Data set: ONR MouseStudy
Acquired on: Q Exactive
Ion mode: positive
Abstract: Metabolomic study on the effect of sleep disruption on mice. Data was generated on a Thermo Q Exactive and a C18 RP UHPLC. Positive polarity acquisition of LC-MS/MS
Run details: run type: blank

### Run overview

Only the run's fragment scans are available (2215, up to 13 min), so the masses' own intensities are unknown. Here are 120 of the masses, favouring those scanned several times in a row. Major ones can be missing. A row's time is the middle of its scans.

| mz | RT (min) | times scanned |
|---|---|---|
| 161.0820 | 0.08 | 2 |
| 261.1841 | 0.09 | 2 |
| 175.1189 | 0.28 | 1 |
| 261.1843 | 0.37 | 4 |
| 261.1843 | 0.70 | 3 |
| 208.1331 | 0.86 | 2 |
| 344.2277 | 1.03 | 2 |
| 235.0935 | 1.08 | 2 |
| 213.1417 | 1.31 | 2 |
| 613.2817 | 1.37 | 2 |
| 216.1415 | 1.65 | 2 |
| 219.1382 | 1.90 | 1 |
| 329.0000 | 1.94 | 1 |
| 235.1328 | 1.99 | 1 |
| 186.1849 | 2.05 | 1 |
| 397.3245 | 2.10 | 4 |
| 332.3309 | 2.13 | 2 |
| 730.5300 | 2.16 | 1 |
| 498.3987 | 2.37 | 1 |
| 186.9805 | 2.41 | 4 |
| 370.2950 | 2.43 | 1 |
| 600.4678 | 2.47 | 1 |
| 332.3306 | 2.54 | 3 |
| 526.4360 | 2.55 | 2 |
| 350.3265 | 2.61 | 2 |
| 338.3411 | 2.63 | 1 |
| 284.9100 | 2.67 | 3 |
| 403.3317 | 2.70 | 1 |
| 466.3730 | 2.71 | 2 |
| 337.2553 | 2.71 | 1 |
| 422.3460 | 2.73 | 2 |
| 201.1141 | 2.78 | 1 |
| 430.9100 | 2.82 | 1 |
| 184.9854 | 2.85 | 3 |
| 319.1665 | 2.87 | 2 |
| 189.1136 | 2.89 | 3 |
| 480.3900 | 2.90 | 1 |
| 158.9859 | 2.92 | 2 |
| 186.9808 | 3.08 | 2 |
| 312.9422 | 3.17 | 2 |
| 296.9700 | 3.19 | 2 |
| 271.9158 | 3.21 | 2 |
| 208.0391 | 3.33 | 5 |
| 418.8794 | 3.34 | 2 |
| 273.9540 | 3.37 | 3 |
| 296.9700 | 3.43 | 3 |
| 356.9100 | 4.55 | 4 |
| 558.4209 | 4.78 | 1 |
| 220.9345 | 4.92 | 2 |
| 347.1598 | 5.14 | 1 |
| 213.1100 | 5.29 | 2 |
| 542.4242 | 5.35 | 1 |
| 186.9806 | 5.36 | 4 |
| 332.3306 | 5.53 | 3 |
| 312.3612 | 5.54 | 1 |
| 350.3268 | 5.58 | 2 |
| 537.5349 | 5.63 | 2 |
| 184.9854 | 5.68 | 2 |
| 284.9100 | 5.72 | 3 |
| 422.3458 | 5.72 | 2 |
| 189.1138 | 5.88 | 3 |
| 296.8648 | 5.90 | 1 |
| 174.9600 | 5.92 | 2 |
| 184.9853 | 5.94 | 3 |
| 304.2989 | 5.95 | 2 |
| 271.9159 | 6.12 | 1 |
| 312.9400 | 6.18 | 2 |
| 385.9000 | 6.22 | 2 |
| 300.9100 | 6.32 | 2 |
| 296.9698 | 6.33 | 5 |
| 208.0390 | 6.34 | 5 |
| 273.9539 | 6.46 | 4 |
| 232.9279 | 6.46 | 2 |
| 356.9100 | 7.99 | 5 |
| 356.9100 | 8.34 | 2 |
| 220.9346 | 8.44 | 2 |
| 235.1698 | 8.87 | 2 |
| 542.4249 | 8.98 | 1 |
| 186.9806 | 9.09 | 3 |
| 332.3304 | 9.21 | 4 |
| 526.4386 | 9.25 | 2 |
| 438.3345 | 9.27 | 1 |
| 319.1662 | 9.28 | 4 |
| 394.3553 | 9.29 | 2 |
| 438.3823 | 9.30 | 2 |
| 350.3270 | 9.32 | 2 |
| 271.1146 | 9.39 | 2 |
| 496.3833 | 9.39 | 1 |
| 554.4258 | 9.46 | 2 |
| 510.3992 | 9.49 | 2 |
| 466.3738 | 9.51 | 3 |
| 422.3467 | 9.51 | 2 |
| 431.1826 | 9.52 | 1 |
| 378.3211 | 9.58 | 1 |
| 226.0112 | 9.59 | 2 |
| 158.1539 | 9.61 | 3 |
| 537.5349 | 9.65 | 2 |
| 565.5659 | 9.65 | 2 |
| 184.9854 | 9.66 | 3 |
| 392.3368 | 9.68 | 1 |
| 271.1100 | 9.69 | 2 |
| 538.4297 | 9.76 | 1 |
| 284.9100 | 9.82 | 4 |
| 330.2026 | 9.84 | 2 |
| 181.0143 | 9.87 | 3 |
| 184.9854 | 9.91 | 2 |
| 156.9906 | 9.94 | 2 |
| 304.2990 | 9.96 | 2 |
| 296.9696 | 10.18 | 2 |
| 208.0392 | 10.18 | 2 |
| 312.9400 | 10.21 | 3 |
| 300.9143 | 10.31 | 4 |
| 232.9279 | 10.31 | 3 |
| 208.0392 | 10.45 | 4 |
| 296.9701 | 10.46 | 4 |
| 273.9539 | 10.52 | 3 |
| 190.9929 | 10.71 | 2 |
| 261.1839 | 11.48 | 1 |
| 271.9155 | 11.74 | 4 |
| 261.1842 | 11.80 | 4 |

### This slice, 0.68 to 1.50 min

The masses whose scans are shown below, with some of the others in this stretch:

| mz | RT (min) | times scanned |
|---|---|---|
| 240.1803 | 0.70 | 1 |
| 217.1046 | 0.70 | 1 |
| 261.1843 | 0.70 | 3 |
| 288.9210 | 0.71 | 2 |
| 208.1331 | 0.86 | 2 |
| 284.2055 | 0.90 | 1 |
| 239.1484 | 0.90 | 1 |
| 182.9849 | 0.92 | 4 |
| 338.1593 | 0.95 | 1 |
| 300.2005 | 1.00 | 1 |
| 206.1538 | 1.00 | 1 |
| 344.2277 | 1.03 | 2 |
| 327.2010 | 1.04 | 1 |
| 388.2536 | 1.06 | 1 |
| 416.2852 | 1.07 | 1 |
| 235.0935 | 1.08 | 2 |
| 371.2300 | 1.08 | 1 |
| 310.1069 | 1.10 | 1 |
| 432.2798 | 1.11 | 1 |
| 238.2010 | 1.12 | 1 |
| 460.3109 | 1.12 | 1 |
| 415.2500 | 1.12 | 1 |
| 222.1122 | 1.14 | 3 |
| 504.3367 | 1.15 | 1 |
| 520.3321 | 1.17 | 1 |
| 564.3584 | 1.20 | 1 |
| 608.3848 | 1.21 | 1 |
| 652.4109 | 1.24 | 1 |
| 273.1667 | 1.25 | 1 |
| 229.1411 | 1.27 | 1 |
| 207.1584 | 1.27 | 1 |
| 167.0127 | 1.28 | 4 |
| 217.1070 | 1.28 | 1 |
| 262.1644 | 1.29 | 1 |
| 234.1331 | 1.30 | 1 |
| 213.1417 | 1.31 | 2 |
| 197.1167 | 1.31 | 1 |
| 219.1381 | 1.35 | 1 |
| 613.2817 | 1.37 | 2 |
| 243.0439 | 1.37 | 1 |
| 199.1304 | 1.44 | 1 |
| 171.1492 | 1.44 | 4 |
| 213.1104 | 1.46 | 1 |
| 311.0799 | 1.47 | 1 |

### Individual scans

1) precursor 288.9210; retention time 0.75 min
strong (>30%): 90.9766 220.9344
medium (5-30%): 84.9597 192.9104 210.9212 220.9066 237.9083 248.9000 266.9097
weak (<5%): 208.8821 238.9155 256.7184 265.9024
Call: Reads as inorganic or metal-containing ion.

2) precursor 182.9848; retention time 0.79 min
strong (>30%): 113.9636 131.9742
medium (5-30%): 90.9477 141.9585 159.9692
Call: Reads as inorganic or metal-containing ion.

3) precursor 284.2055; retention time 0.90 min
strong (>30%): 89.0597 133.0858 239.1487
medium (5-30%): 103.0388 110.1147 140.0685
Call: Tentatively 3,6,9,12,15-Pentaoxaheptadecan-1-ol, CCOCCOCCOCCOCCOCCO (C12H26O6, [M+NH4]+). Class: Organooxygen compounds.
Candidates for C12H26O6 [M+NH4]+, with the chance of each: 0.53 3,6,9,12,15-Pentaoxaheptadecan-1-ol, CCOCCOCCOCCOCCOCCO; 0.47 something else
Peak assignments: m/z 239.1487 C10H23O6+; m/z 133.0858 C6H13O3+; m/z 103.0388 C4H7O3+; m/z 89.0597 C4H9O2+

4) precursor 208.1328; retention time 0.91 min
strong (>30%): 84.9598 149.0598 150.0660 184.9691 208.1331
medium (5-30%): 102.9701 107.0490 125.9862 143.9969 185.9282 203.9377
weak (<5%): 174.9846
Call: Ion formula probably C12H18NO2+. A better scan would help confirm this. Much of the strong signal is not assigned to this ion.

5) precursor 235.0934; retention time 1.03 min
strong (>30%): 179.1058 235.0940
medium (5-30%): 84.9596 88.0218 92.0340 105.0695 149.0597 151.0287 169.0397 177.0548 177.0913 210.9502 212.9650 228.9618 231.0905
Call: Ion formula probably C11H16NaO4+.

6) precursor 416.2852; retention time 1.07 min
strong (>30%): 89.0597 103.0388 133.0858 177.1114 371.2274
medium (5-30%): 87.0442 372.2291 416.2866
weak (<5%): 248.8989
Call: Ion C18H42NO9+, likely [M+NH4]+ of C18H38O9; structure open. Class: Organooxygen compounds.
Candidates for C18H38O9 [M+NH4]+, with the chance of each: 0.41 3,6,9,12,15,18,21,24-octaoxahexacosan-1-ol, CCOCCOCCOCCOCCOCCOCCOCCOCCO; 0.59 something else
Peak assignments: m/z 416.2866 C18H42NO9+ precursor; m/z 371.2274 C16H35O9+; m/z 177.1114 C8H17O4+; m/z 133.0858 C6H13O3+; m/z 103.0388 C4H7O3+; m/z 89.0597 C4H9O2+; m/z 87.0442 C4H7O2+

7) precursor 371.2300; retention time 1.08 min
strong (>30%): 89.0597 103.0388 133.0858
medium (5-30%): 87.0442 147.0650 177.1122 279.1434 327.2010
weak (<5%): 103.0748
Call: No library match. Formula: undetermined.

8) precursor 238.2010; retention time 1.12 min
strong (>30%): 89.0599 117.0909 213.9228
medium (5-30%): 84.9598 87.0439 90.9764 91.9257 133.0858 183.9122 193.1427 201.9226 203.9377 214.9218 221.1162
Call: Ion formula probably C11H28NO4+. This spectrum alone may not be enough to confirm it. Much of the strong signal is not assigned to this ion.

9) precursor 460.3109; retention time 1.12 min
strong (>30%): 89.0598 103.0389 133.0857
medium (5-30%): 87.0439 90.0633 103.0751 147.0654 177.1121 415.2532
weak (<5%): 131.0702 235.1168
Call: Tentatively PEG-10EO, CCOCCOCCOCCOCCOCCOCCOCCOCCOCCO (C20H42O10, [M+NH4]+). Class: Organooxygen compounds.
Candidates for C20H42O10 [M+NH4]+, with the chance of each: 0.52 PEG-10EO, CCOCCOCCOCCOCCOCCOCCOCCOCCOCCO; 0.48 something else
Peak assignments: m/z 415.2532 C18H39O10+; m/z 235.1168 C10H19O6+; m/z 177.1121 C8H17O4+; m/z 147.0654 C6H11O4+; m/z 133.0857 C6H13O3+; m/z 131.0702 C6H11O3+; m/z 103.0751 C5H11O2+; m/z 103.0389 C4H7O3+; m/z 89.0598 C4H9O2+; m/z 87.0439 C4H7O2+

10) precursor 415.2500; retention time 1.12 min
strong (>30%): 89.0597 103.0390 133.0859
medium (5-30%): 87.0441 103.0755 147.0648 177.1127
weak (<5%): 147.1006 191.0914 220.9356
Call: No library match. Ranked ion formulas (unconfirmed): C22H39O5S+, score 0.15.

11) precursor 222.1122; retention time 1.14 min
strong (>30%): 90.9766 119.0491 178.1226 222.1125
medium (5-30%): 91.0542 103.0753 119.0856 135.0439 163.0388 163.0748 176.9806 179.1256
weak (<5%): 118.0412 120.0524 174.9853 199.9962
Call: Ion formula probably C12H16NO3+.
Peak assignments: m/z 222.1125 C12H16NO3+ precursor; m/z 178.1226 C11H16NO+; m/z 163.0748 C10H11O2+; m/z 163.0388 C9H7O3+; m/z 135.0439 C8H7O2+; m/z 119.0856 C9H11+; m/z 119.0491 C8H7O+; m/z 103.0753 C5H11O2+; m/z 91.0542 C7H7+

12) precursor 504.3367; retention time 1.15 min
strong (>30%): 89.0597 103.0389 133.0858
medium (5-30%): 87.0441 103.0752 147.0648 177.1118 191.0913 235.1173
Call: Ion C22H50NO11+, likely [M+NH4]+ of C22H46O11; structure open. Class: Organooxygen compounds.
Peak assignments: m/z 235.1173 C10H19O6+; m/z 191.0913 C8H15O5+; m/z 177.1118 C8H17O4+; m/z 147.0648 C6H11O4+; m/z 133.0858 C6H13O3+; m/z 103.0752 C5H11O2+; m/z 103.0389 C4H7O3+; m/z 89.0597 C4H9O2+; m/z 87.0441 C4H7O2+

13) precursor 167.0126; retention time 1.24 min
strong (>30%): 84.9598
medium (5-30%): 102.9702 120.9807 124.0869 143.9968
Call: Likely calcium adduct ion: CaC5H7N2O2+.

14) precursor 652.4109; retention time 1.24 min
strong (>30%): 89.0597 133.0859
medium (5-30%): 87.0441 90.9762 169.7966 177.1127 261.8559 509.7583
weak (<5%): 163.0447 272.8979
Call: Likely HO-PEG14-OH, OCCOCCOCCOCCOCCOCCOCCOCCOCCOCCOCCOCCOCCOCCO (C28H58O15, [M+NH4]+). Class: Organooxygen compounds.
Candidates for C28H58O15 [M+NH4]+, with the chance of each: 0.85 HO-PEG14-OH, OCCOCCOCCOCCOCCOCCOCCOCCOCCOCCOCCOCCOCCOCCO; 0.15 something else
Peak assignments: m/z 177.1127 C8H17O4+ (*CCOCCOCCOCCO); m/z 133.0859 C6H13O3+ (*CCOCCOCCO); m/z 89.0597 C4H9O2+ (*CCOCCO); m/z 87.0441 C4H7O2+

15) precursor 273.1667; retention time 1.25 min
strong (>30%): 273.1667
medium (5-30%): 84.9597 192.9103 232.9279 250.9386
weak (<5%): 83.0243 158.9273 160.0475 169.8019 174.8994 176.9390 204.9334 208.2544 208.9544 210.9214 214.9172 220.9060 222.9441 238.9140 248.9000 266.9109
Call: Reads as inorganic or metal-containing ion.

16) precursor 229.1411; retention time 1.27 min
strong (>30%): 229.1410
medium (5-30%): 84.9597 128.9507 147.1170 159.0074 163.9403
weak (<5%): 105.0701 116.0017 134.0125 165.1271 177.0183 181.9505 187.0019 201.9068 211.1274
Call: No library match. Formula: undetermined.

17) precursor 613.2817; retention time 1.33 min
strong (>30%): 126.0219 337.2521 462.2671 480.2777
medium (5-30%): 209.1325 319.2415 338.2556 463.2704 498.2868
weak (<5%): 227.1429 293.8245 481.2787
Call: The ion is C26H49N2O10S2+.

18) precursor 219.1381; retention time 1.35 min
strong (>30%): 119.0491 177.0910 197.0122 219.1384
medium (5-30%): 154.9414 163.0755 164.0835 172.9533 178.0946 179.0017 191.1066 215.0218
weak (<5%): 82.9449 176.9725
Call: Ion formula probably C14H19O2+.
Candidates for C14H18O2 [M+H]+, with the chance of each: 0.21 2,2,7,7-tetramethyl-3,6-dihydrofuro[3,2-g][1]benzofuran, CC1(C)Cc2ccc3c(c2O1)OC(C)(C)C3; 0.07 2,2-dimethyl-7-(2-methylprop-2-enoxy)-3H-1-benzofuran, C=C(C)COc1cccc2c1OC(C)(C)C2; 0.72 something else
Peak assignments: m/z 219.1384 C14H19O2+ precursor; m/z 191.1066 C12H15O2+; m/z 177.0910 C11H13O2+; m/z 164.0835 C10H12O2+•; m/z 163.0755 C10H11O2+; m/z 119.0491 C8H7O+

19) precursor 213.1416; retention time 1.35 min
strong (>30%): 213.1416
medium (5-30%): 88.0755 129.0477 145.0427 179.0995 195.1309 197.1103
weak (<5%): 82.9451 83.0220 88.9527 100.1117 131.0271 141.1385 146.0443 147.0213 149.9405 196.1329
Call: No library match. Formula: undetermined. Mass differences fit H2O to 195.1309.

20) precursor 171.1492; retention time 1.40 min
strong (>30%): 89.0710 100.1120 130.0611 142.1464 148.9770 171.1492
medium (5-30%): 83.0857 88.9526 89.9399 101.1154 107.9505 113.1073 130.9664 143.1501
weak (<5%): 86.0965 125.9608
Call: Ion C9H19N2O+, likely [M+H]+ of C9H18N2O; structure open.
Candidates for C9H18N2O [M+H]+, with the chance of each: 0.12 2-amino-N-cyclohexylpropanamide, CC(N)C(=O)NC1CCCCC1; 0.12 1-Cyclohexyl-3-ethylurea, CCNC(=O)NC1CCCCC1; 0.76 something else
Peak assignments: m/z 171.1492 C9H19N2O+ precursor; m/z 113.1073 C6H13N2+; m/z 100.1120 C6H14N+; m/z 89.0710 C3H9N2O+; m/z 86.0965 C5H12N+; m/z 83.0857 C6H11+

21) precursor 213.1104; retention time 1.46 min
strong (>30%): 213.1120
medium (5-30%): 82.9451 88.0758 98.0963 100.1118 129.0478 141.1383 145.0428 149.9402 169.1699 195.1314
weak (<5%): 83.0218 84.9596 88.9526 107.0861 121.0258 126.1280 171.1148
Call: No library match. Formula: undetermined.

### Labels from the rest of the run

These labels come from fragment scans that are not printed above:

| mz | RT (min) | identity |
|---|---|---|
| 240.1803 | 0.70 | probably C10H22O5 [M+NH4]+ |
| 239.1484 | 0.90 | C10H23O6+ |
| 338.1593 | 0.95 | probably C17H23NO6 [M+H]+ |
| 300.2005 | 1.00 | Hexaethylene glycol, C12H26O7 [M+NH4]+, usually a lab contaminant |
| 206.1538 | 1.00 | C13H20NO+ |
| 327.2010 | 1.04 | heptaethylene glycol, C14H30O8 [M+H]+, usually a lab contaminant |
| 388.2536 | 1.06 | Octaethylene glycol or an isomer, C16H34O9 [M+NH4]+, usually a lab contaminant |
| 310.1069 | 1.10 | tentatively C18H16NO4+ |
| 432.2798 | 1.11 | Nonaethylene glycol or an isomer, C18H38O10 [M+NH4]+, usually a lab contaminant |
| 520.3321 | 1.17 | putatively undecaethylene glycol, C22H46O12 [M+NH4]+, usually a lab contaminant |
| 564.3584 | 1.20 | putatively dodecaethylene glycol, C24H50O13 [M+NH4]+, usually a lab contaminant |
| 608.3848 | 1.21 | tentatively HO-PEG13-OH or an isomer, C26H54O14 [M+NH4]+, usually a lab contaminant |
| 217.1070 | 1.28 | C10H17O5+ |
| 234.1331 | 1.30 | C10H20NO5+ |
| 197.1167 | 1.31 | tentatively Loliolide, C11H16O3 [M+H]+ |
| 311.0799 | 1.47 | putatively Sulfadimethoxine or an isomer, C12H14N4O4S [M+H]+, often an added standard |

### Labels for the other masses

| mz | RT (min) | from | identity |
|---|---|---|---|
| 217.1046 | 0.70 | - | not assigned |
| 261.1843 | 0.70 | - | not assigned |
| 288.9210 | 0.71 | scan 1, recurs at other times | probably an inorganic or metal-containing ion (perhaps background, or a peak's tail) |
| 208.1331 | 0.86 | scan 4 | tentatively C12H18NO2+ (the spectrum may be mixed) |
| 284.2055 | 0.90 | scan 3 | tentatively 3,6,9,12,15-Pentaoxaheptadecan-1-ol, C12H26O6 [M+NH4]+, usually a lab contaminant |
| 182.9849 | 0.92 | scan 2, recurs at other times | probably an inorganic or metal-containing ion (perhaps background, or a peak's tail) |
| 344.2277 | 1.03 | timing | probably [M+NH4]+ of the molecule that gives 327.2010 (heptaethylene glycol), usually a lab contaminant |
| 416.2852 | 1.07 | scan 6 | probably C18H38O9 [M+NH4]+ |
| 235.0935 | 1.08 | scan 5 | tentatively C11H16NaO4+ |
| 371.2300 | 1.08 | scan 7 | not assigned |
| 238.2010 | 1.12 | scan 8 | tentatively C11H28NO4+ (the spectrum may be mixed) |
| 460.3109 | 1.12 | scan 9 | tentatively PEG-10EO, C20H42O10 [M+NH4]+, usually a lab contaminant |
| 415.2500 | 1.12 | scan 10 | not assigned |
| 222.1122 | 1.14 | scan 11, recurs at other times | tentatively C12H16NO3+ (perhaps background, or a peak's tail) |
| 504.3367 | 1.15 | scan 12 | probably C22H46O11 [M+NH4]+ |
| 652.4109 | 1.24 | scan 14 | likely HO-PEG14-OH, C28H58O15 [M+NH4]+, usually a lab contaminant |
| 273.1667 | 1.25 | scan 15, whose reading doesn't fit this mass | not assigned |
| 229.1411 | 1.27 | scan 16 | not assigned |
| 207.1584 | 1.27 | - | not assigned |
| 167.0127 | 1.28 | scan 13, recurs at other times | probably a calcium adduct ion (perhaps background, or a peak's tail) |
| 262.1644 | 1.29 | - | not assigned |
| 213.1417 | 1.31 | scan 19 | not assigned |
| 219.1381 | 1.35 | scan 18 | tentatively C14H19O2+ |
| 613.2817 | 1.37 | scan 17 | probably C26H49N2O10S2+ |
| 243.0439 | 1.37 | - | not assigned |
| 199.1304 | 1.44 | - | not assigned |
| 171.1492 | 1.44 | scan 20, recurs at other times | probably C9H18N2O [M+H]+ (perhaps background, or a peak's tail) |
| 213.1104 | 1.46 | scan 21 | not assigned |

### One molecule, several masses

- At 1.04 min, 2 masses probably come from one molecule, heptaethylene glycol (C14H30O8), usually a lab contaminant: 327.2010 [M+H]+ and 344.2277 [M+NH4]+.